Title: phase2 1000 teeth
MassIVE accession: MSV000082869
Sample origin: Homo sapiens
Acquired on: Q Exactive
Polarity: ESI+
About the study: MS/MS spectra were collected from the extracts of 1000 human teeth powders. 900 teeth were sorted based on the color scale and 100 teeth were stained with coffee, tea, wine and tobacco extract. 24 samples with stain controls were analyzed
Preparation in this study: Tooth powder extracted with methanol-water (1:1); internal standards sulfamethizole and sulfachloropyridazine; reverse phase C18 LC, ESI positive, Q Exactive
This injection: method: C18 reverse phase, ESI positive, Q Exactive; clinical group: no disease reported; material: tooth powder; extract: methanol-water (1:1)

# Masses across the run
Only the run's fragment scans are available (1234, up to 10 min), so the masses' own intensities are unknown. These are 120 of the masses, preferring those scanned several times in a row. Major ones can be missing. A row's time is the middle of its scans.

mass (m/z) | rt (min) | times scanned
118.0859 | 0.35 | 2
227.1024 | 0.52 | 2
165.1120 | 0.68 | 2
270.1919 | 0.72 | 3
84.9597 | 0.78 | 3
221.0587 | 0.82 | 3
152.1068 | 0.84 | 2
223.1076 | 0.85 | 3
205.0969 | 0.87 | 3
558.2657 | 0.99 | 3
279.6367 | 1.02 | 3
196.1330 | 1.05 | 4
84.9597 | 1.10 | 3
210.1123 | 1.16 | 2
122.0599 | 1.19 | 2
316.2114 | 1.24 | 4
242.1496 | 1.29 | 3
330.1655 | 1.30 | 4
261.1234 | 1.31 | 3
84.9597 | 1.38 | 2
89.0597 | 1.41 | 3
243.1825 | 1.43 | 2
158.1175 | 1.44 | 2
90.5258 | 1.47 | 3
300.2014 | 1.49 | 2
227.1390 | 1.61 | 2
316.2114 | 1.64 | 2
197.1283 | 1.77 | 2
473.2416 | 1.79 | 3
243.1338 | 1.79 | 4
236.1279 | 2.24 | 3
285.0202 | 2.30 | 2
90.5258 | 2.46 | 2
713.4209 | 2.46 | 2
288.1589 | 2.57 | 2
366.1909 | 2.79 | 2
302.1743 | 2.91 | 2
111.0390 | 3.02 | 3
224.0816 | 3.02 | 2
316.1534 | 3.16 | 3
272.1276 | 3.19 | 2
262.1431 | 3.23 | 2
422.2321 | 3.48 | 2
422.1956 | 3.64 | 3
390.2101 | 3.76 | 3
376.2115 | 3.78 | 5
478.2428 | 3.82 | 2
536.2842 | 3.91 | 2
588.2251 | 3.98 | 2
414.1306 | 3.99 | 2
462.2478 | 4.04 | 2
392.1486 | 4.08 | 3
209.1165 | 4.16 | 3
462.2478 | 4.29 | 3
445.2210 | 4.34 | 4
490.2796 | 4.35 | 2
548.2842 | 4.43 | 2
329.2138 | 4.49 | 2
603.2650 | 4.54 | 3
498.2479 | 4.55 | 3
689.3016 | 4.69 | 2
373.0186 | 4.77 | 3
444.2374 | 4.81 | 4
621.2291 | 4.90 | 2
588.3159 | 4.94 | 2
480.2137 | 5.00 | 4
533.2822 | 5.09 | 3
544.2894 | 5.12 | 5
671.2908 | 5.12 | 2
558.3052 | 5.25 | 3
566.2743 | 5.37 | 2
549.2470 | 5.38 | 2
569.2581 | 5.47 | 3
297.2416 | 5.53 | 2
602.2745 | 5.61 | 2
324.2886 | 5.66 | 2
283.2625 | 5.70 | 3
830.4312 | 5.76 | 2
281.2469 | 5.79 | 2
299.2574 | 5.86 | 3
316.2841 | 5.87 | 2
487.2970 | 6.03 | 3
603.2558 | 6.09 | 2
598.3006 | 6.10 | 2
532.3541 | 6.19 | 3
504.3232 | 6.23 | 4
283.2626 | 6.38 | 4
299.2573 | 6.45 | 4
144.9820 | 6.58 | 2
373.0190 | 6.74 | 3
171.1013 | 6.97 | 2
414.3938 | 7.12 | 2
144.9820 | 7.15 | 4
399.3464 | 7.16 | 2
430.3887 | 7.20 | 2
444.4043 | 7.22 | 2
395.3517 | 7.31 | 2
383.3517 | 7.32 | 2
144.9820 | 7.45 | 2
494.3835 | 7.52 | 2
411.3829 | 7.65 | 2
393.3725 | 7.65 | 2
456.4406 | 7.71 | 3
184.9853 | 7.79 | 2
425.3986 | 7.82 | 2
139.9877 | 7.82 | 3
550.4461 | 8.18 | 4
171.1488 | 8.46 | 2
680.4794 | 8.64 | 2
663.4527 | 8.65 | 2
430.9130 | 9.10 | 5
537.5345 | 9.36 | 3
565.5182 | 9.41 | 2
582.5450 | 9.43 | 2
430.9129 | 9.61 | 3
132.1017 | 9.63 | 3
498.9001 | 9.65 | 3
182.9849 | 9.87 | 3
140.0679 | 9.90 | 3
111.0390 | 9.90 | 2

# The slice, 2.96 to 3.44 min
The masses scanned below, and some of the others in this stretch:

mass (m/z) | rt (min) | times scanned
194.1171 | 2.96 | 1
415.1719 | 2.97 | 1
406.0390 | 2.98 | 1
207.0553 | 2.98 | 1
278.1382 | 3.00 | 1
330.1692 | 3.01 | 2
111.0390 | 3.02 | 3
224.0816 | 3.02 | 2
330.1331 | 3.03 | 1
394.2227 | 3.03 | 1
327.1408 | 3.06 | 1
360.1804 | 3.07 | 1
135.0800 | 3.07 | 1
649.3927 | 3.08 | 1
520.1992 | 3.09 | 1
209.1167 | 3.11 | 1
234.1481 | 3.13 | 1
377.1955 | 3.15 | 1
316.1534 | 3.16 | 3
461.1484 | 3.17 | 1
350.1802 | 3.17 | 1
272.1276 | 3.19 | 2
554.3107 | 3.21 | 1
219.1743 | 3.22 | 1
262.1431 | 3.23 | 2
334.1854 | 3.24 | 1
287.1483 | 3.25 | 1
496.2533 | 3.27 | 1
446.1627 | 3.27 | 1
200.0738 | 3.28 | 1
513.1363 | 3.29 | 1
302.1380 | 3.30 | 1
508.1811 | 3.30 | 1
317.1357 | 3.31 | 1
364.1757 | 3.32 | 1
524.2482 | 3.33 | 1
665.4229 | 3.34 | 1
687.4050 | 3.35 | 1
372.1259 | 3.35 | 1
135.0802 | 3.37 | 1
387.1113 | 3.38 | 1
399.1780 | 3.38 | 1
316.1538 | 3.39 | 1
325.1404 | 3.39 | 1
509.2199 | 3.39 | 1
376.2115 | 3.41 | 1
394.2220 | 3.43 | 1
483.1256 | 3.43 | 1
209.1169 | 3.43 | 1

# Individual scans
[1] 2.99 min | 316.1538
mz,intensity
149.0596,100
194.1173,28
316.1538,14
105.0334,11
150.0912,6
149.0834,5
Ion formula C18H22NO4+; adduct and structure open. Estimated probability 1.00. Class: Benzene and substituted derivatives.
Fragment ions:
  105.0334: C7H5O+
  149.0596: C9H9O2+
  150.0912: C9H12NO+
  194.1173: C11H16NO2+
  316.1538: precursor

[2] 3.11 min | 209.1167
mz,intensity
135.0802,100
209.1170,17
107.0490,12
Ion formula C12H17O3+; adduct and structure open. Estimated probability 0.99.
Fragment ions:
  107.0490: C7H7O+
  135.0802: C9H11O+ (loss of C3H6O2)
  209.1170: precursor

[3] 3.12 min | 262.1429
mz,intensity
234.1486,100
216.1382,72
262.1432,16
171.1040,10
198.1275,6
Ion C15H20NO3+, likely [M+H]+ of C15H19NO3; structure open. Estimated probability 0.87.
Fragment ions:
  171.1040: C12H13N+•
  198.1275: C14H16N+ (loss of CH2O2 + H2O)
  216.1382: C14H18NO+ (loss of CH2O2)
  234.1486: C14H20NO2+ (loss of CO)
  262.1432: precursor

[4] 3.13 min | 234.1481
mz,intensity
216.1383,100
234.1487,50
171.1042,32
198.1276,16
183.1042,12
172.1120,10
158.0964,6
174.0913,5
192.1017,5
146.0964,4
Ion formula C14H20NO2+; adduct and structure open. Estimated probability 0.99.
Fragment ions:
  146.0964: C10H12N+ (loss of C4H8O2)
  158.0964: C11H12N+ (loss of C3H8O2)
  171.1042: C12H13N+•
  172.1120: C12H14N+ (loss of C2H6O2)
  174.0913: C11H12NO+ (loss of C3H8O)
  183.1042: C13H13N+•
  192.1017: C11H14NO2+ (loss of C3H6)
  198.1276: C14H16N+ (loss of 2 H2O)
  216.1383: C14H18NO+ (loss of H2O)
  234.1487: precursor

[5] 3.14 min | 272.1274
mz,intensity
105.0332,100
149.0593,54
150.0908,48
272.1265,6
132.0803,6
Ion C16H18NO3+, likely [M+H]+ of C16H17NO3; structure open. Estimated probability 0.99. Class: Benzene and substituted derivatives.
Fragment ions:
  105.0332: C7H5O+
  132.0803: C9H10N+
  149.0593: C9H9O2+
  150.0908: C9H12NO+
  272.1265: precursor

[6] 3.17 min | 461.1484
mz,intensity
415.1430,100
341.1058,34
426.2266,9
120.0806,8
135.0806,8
Mass differences fit CH2O2 to 415.1430. Fragments with one fitting formula: 135.0806 C9H11O+, 120.0806 C8H10N+. Candidate ion formulas, none certain: C21H25N4O6S+ 0.43. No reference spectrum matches.

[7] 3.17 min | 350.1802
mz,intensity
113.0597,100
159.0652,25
Candidate ion formulas, none certain: C15H28NO8+ 0.90. If right, neutral C15H24O8, [M+NH4]+. Assuming C15H28NO8+: fragments: 159.0652 C7H11O4+, 113.0597 C6H9O2+. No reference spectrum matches.

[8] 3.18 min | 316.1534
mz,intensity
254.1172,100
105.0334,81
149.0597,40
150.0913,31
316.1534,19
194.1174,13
Ion C18H22NO4+, likely [M+H]+ of C18H21NO4; structure open. Estimated probability 0.80.
Fragment ions:
  105.0334: C7H5O+
  149.0597: C9H9O2+
  150.0913: C9H12NO+
  194.1174: C11H16NO2+
  254.1172: C16H16NO2+ (loss of C2H6O2)
  316.1534: precursor

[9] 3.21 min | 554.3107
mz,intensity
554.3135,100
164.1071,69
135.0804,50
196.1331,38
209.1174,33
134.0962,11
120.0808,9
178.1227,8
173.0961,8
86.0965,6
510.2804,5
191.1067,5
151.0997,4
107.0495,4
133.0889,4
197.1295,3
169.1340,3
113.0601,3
Fragments with one fitting formula: 164.1071 C10H14NO+, 135.0804 C9H11O+, 134.0962 C9H12N+, 120.0808 C8H10N+, 107.0495 C7H7O+, 86.0965 C5H12N+. Formula: undetermined. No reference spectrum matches.

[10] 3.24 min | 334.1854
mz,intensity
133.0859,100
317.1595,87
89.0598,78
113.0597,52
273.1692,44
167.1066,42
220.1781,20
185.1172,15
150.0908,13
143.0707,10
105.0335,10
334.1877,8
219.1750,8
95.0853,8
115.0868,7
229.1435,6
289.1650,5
Ion formula C15H28NO7+; adduct and structure open. Estimated probability 0.93.
Fragment ions:
  89.0598: C4H9O2+
  95.0853: C7H11+
  105.0335: C7H5O+
  113.0597: C6H9O2+
  133.0859: C6H13O3+
  143.0707: C7H11O3+
  150.0908: C9H12NO+
  167.1066: C10H15O2+
  185.1172: C10H17O3+
  229.1435: C12H21O4+
  273.1692: C14H25O5+ (loss of CH3NO2)
  289.1650: C14H25O6+ (loss of CH3NO)
  317.1595: C15H25O7+ (loss of NH3)
  334.1877: precursor

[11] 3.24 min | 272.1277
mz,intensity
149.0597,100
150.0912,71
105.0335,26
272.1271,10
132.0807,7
Ion C16H18NO3+, likely [M+H]+ of C16H17NO3; structure open. Estimated probability 0.99. Class: Benzene and substituted derivatives.
Fragment ions:
  105.0335: C7H5O+
  132.0807: C9H10N+
  149.0597: C9H9O2+
  150.0912: C9H12NO+
  272.1271: precursor

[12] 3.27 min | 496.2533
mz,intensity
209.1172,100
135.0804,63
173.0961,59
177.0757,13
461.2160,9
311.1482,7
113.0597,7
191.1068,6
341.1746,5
Ion C25H38NO9+, likely [M+NH4]+ of C25H34O9; structure open. Estimated probability 0.99. Class: Benzene and substituted derivatives.
Fragment ions:
  113.0597: C6H9O2+
  135.0804: C9H11O+
  173.0961: C12H13O+
  177.0757: C7H13O5+
  191.1068: C12H15O2+
  209.1172: C12H17O3+
  311.1482: C16H23O6+
  461.2160: C25H33O8+ (loss of H2O + NH3)

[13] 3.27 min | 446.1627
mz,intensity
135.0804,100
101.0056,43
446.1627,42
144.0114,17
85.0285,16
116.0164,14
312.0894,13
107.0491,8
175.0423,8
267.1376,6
Candidate ion formulas, none certain: C23H28NO6S+ 0.88. Assuming C23H28NO6S+: assigned product ions: 312.0894 C14H18NO5S+, 267.1376 C18H19O2+, 175.0423 C7H11O3S+, 144.0114 C5H6NO2S+, 135.0804 C9H11O+, 116.0164 C4H6NOS+, 107.0491 C7H7O+, 101.0056 C4H5OS+, 85.0285 C4H5O2+. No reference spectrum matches.

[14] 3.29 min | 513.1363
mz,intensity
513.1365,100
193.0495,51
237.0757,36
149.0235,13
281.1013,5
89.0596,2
Ion C24H26NaO11+, likely [M+Na]+ of C24H26O11; structure open. Estimated probability 0.99. Class: Carboxylic acids and derivatives.
Fragment ions:
  89.0596: C4H9O2+
  149.0235: C8H5O3+
  193.0495: C10H9O4+
  237.0757: C12H13O5+
  281.1013: C14H17O6+
  513.1365: precursor

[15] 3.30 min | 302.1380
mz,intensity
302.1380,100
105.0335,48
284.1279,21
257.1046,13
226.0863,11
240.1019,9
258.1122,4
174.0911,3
Ion C17H20NO4+, likely [M+H]+ of C17H19NO4; structure open. Estimated probability 0.98.
Possible structures for C17H19NO4 [M+H]+ (probability):
  O=C(Oc1ccc(N(CCO)CCO)cc1)c1ccccc1 (in silico): 12%
  not listed: 88%
Fragment ions:
  105.0335: C7H5O+
  174.0911: C11H12NO+
  226.0863: C14H12NO2+ (loss of C3H8O2)
  240.1019: C15H14NO2+ (loss of C2H6O2)
  257.1046: C15H15NO3+•
  258.1122: C15H16NO3+ (loss of C2H4O)
  284.1279: C17H18NO3+ (loss of H2O)
  302.1380: precursor

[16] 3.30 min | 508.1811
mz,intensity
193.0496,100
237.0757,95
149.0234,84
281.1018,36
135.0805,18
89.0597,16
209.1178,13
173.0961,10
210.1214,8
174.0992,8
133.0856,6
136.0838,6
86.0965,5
Appears at about the same time as scan 14, and together they fit one molecule, C24H26O11, as [M+Na]+ there and [M+NH4]+ here. So this ion is probably C24H30NO11+.
Fragment ions:
  89.0597: C4H9O2+
  133.0856: C6H13O3+
  135.0805: C9H11O+
  149.0234: C8H5O3+
  173.0961: C12H13O+
  193.0496: C10H9O4+
  209.1178: C12H17O3+
  237.0757: C12H13O5+
  281.1018: C14H17O6+

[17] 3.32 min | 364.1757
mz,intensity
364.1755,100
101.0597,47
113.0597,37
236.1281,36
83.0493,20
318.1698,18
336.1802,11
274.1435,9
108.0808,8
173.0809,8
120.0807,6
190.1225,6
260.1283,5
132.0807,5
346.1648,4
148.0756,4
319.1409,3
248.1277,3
Ion formula probably C19H26NO6+. This scan alone may not settle the call. Estimated probability 0.53.
Fragment ions:
  83.0493: C5H7O+
  101.0597: C5H9O2+
  108.0808: C7H10N+
  113.0597: C6H9O2+
  120.0807: C8H10N+
  132.0807: C9H10N+
  148.0756: C9H10NO+
  173.0809: C8H13O4+
  190.1225: C12H16NO+
  236.1281: C13H18NO3+
  248.1277: C14H18NO3+
  260.1283: C15H18NO3+
  274.1435: C16H20NO3+ (loss of C3H6O3)
  318.1698: C18H24NO4+ (loss of CH2O2)
  336.1802: C18H26NO5+ (loss of CO)
  346.1648: C19H24NO5+ (loss of H2O)
  364.1755: precursor

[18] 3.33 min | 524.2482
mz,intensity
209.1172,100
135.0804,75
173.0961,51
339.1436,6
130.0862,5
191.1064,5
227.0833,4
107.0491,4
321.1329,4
Ion C26H38NO10+, likely [M+NH4]+ of C26H34O10; structure open. Estimated probability 0.97. Class: Benzene and substituted derivatives.
Fragment ions:
  107.0491: C7H7O+
  135.0804: C9H11O+
  173.0961: C12H13O+
  191.1064: C12H15O2+
  209.1172: C12H17O3+
  321.1329: C17H21O6+
  339.1436: C17H23O7+

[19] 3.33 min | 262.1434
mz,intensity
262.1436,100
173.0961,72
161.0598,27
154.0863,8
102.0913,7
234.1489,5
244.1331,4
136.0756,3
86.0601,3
Ion C15H20NO3+, likely [M+H]+ of C15H19NO3; structure open. Estimated probability 0.94.
Fragment ions:
  86.0601: C4H8NO+
  102.0913: C5H12NO+
  136.0756: C8H10NO+
  154.0863: C8H12NO2+
  161.0598: C10H9O2+
  173.0961: C12H13O+ (loss of C3H7NO2)
  234.1489: C14H20NO2+ (loss of CO)
  244.1331: C15H18NO2+ (loss of H2O)
  262.1436: precursor

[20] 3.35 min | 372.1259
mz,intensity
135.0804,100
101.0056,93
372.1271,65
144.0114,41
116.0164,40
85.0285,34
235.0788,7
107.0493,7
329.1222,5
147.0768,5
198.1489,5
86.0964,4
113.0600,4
Candidate ion formulas, none certain: C20H22NO4S+ 0.85. If right, neutral C20H21NO4S, [M+H]+. Assuming C20H22NO4S+: assigned product ions: 235.0788 C13H15O2S+, 144.0114 C5H6NO2S+, 135.0804 C9H11O+, 116.0164 C4H6NOS+, 113.0600 C6H9O2+, 107.0493 C7H7O+, 101.0056 C4H5OS+, 86.0964 C5H12N+, 85.0285 C4H5O2+. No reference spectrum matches.

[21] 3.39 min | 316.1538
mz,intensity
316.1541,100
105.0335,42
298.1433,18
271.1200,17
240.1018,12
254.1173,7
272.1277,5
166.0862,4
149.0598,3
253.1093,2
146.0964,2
Ion C18H22NO4+, likely [M+H]+ of C18H21NO4; structure open. Estimated probability 0.91.
Fragment ions:
  105.0335: C7H5O+
  146.0964: C10H12N+
  149.0598: C9H9O2+
  166.0862: C9H12NO2+
  240.1018: C15H14NO2+ (loss of C3H8O2)
  254.1173: C16H16NO2+ (loss of C2H6O2)
  271.1200: C16H17NO3+•
  272.1277: C16H18NO3+ (loss of C2H4O)
  298.1433: C18H20NO3+ (loss of H2O)
  316.1541: precursor

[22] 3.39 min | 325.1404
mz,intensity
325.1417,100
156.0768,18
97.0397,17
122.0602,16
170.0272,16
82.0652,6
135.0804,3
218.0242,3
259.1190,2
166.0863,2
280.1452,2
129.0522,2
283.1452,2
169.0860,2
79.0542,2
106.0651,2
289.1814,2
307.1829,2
Ion formula probably C18H22NaO4+. This ion alone may not settle the call.

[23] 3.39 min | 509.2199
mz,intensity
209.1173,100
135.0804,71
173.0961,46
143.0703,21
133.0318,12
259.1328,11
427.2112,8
Candidate ion formulas, none certain: C26H37O8S+ 0.73. Assuming C26H37O8S+: fragments: 427.2112 C25H31O6+, 259.1328 C16H19O3+, 209.1173 C12H17O3+, 173.0961 C12H13O+, 143.0703 C7H11O3+, 135.0804 C9H11O+, 133.0318 C5H9O2S+. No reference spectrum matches.

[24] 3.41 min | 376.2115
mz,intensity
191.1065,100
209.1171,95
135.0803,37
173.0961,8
Ion formula C21H30NO5+; adduct and structure open. Estimated probability 1.00. Class: Benzene and substituted derivatives.
Fragment ions:
  135.0803: C9H11O+
  173.0961: C12H13O+
  191.1065: C12H15O2+
  209.1171: C12H17O3+

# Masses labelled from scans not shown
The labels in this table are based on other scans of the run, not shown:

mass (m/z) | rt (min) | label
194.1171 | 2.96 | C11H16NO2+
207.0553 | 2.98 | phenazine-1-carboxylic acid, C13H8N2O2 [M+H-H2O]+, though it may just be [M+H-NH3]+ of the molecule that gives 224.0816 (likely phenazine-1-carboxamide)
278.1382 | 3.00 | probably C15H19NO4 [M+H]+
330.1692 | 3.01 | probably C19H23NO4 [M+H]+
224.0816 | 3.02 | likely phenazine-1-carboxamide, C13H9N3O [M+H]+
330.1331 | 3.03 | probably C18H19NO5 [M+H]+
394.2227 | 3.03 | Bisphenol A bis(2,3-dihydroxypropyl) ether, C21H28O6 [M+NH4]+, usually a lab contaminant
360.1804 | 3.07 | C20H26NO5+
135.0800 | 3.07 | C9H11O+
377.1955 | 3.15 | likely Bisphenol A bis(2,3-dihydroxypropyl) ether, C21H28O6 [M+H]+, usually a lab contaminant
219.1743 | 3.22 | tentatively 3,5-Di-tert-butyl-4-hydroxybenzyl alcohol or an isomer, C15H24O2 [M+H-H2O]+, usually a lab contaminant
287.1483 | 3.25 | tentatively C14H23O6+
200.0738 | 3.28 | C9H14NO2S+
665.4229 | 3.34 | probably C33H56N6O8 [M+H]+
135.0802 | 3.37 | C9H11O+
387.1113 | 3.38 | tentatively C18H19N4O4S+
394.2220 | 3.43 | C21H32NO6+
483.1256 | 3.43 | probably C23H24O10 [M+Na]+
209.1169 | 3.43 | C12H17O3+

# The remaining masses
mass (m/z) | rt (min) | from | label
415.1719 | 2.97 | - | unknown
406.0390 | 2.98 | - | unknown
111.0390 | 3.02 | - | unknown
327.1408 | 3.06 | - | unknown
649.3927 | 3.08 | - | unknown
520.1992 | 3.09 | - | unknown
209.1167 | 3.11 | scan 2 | C12H17O3+
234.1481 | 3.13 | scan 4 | C14H20NO2+
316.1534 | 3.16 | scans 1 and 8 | probably C18H21NO4 [M+H]+
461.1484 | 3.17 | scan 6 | unknown
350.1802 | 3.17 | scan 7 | unknown
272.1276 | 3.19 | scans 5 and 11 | probably C16H17NO3 [M+H]+
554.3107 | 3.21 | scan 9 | unknown
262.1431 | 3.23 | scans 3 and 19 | probably C15H19NO3 [M+H]+
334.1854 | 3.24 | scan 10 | C15H28NO7+
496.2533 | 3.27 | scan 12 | probably C25H34O9 [M+NH4]+
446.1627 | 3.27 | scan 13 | unknown
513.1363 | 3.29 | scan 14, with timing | probably [M+Na]+ of the molecule that gives 508.1811 (C24H26O11)
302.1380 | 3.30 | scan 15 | probably C17H19NO4 [M+H]+
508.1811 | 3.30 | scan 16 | probably C24H26O11 [M+NH4]+
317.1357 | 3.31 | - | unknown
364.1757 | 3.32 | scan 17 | tentatively C19H26NO6+
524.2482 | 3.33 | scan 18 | probably C26H34O10 [M+NH4]+
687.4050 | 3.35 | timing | probably [M+Na]+ of the molecule that gives 665.4229 (C33H56N6O8)
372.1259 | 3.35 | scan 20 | unknown
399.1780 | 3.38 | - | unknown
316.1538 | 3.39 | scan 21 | probably C18H21NO4 [M+H]+
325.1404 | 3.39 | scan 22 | tentatively C18H22NaO4+
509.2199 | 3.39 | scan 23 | unknown
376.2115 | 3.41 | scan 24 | C21H30NO5+

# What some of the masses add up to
- At 3.30 min, 2 masses probably come from one molecule, C24H26O11: 508.1811 [M+NH4]+ and 513.1363 [M+Na]+.
- At 3.34 min, 2 masses probably come from one molecule, C33H56N6O8: 665.4229 [M+H]+ and 687.4050 [M+Na]+.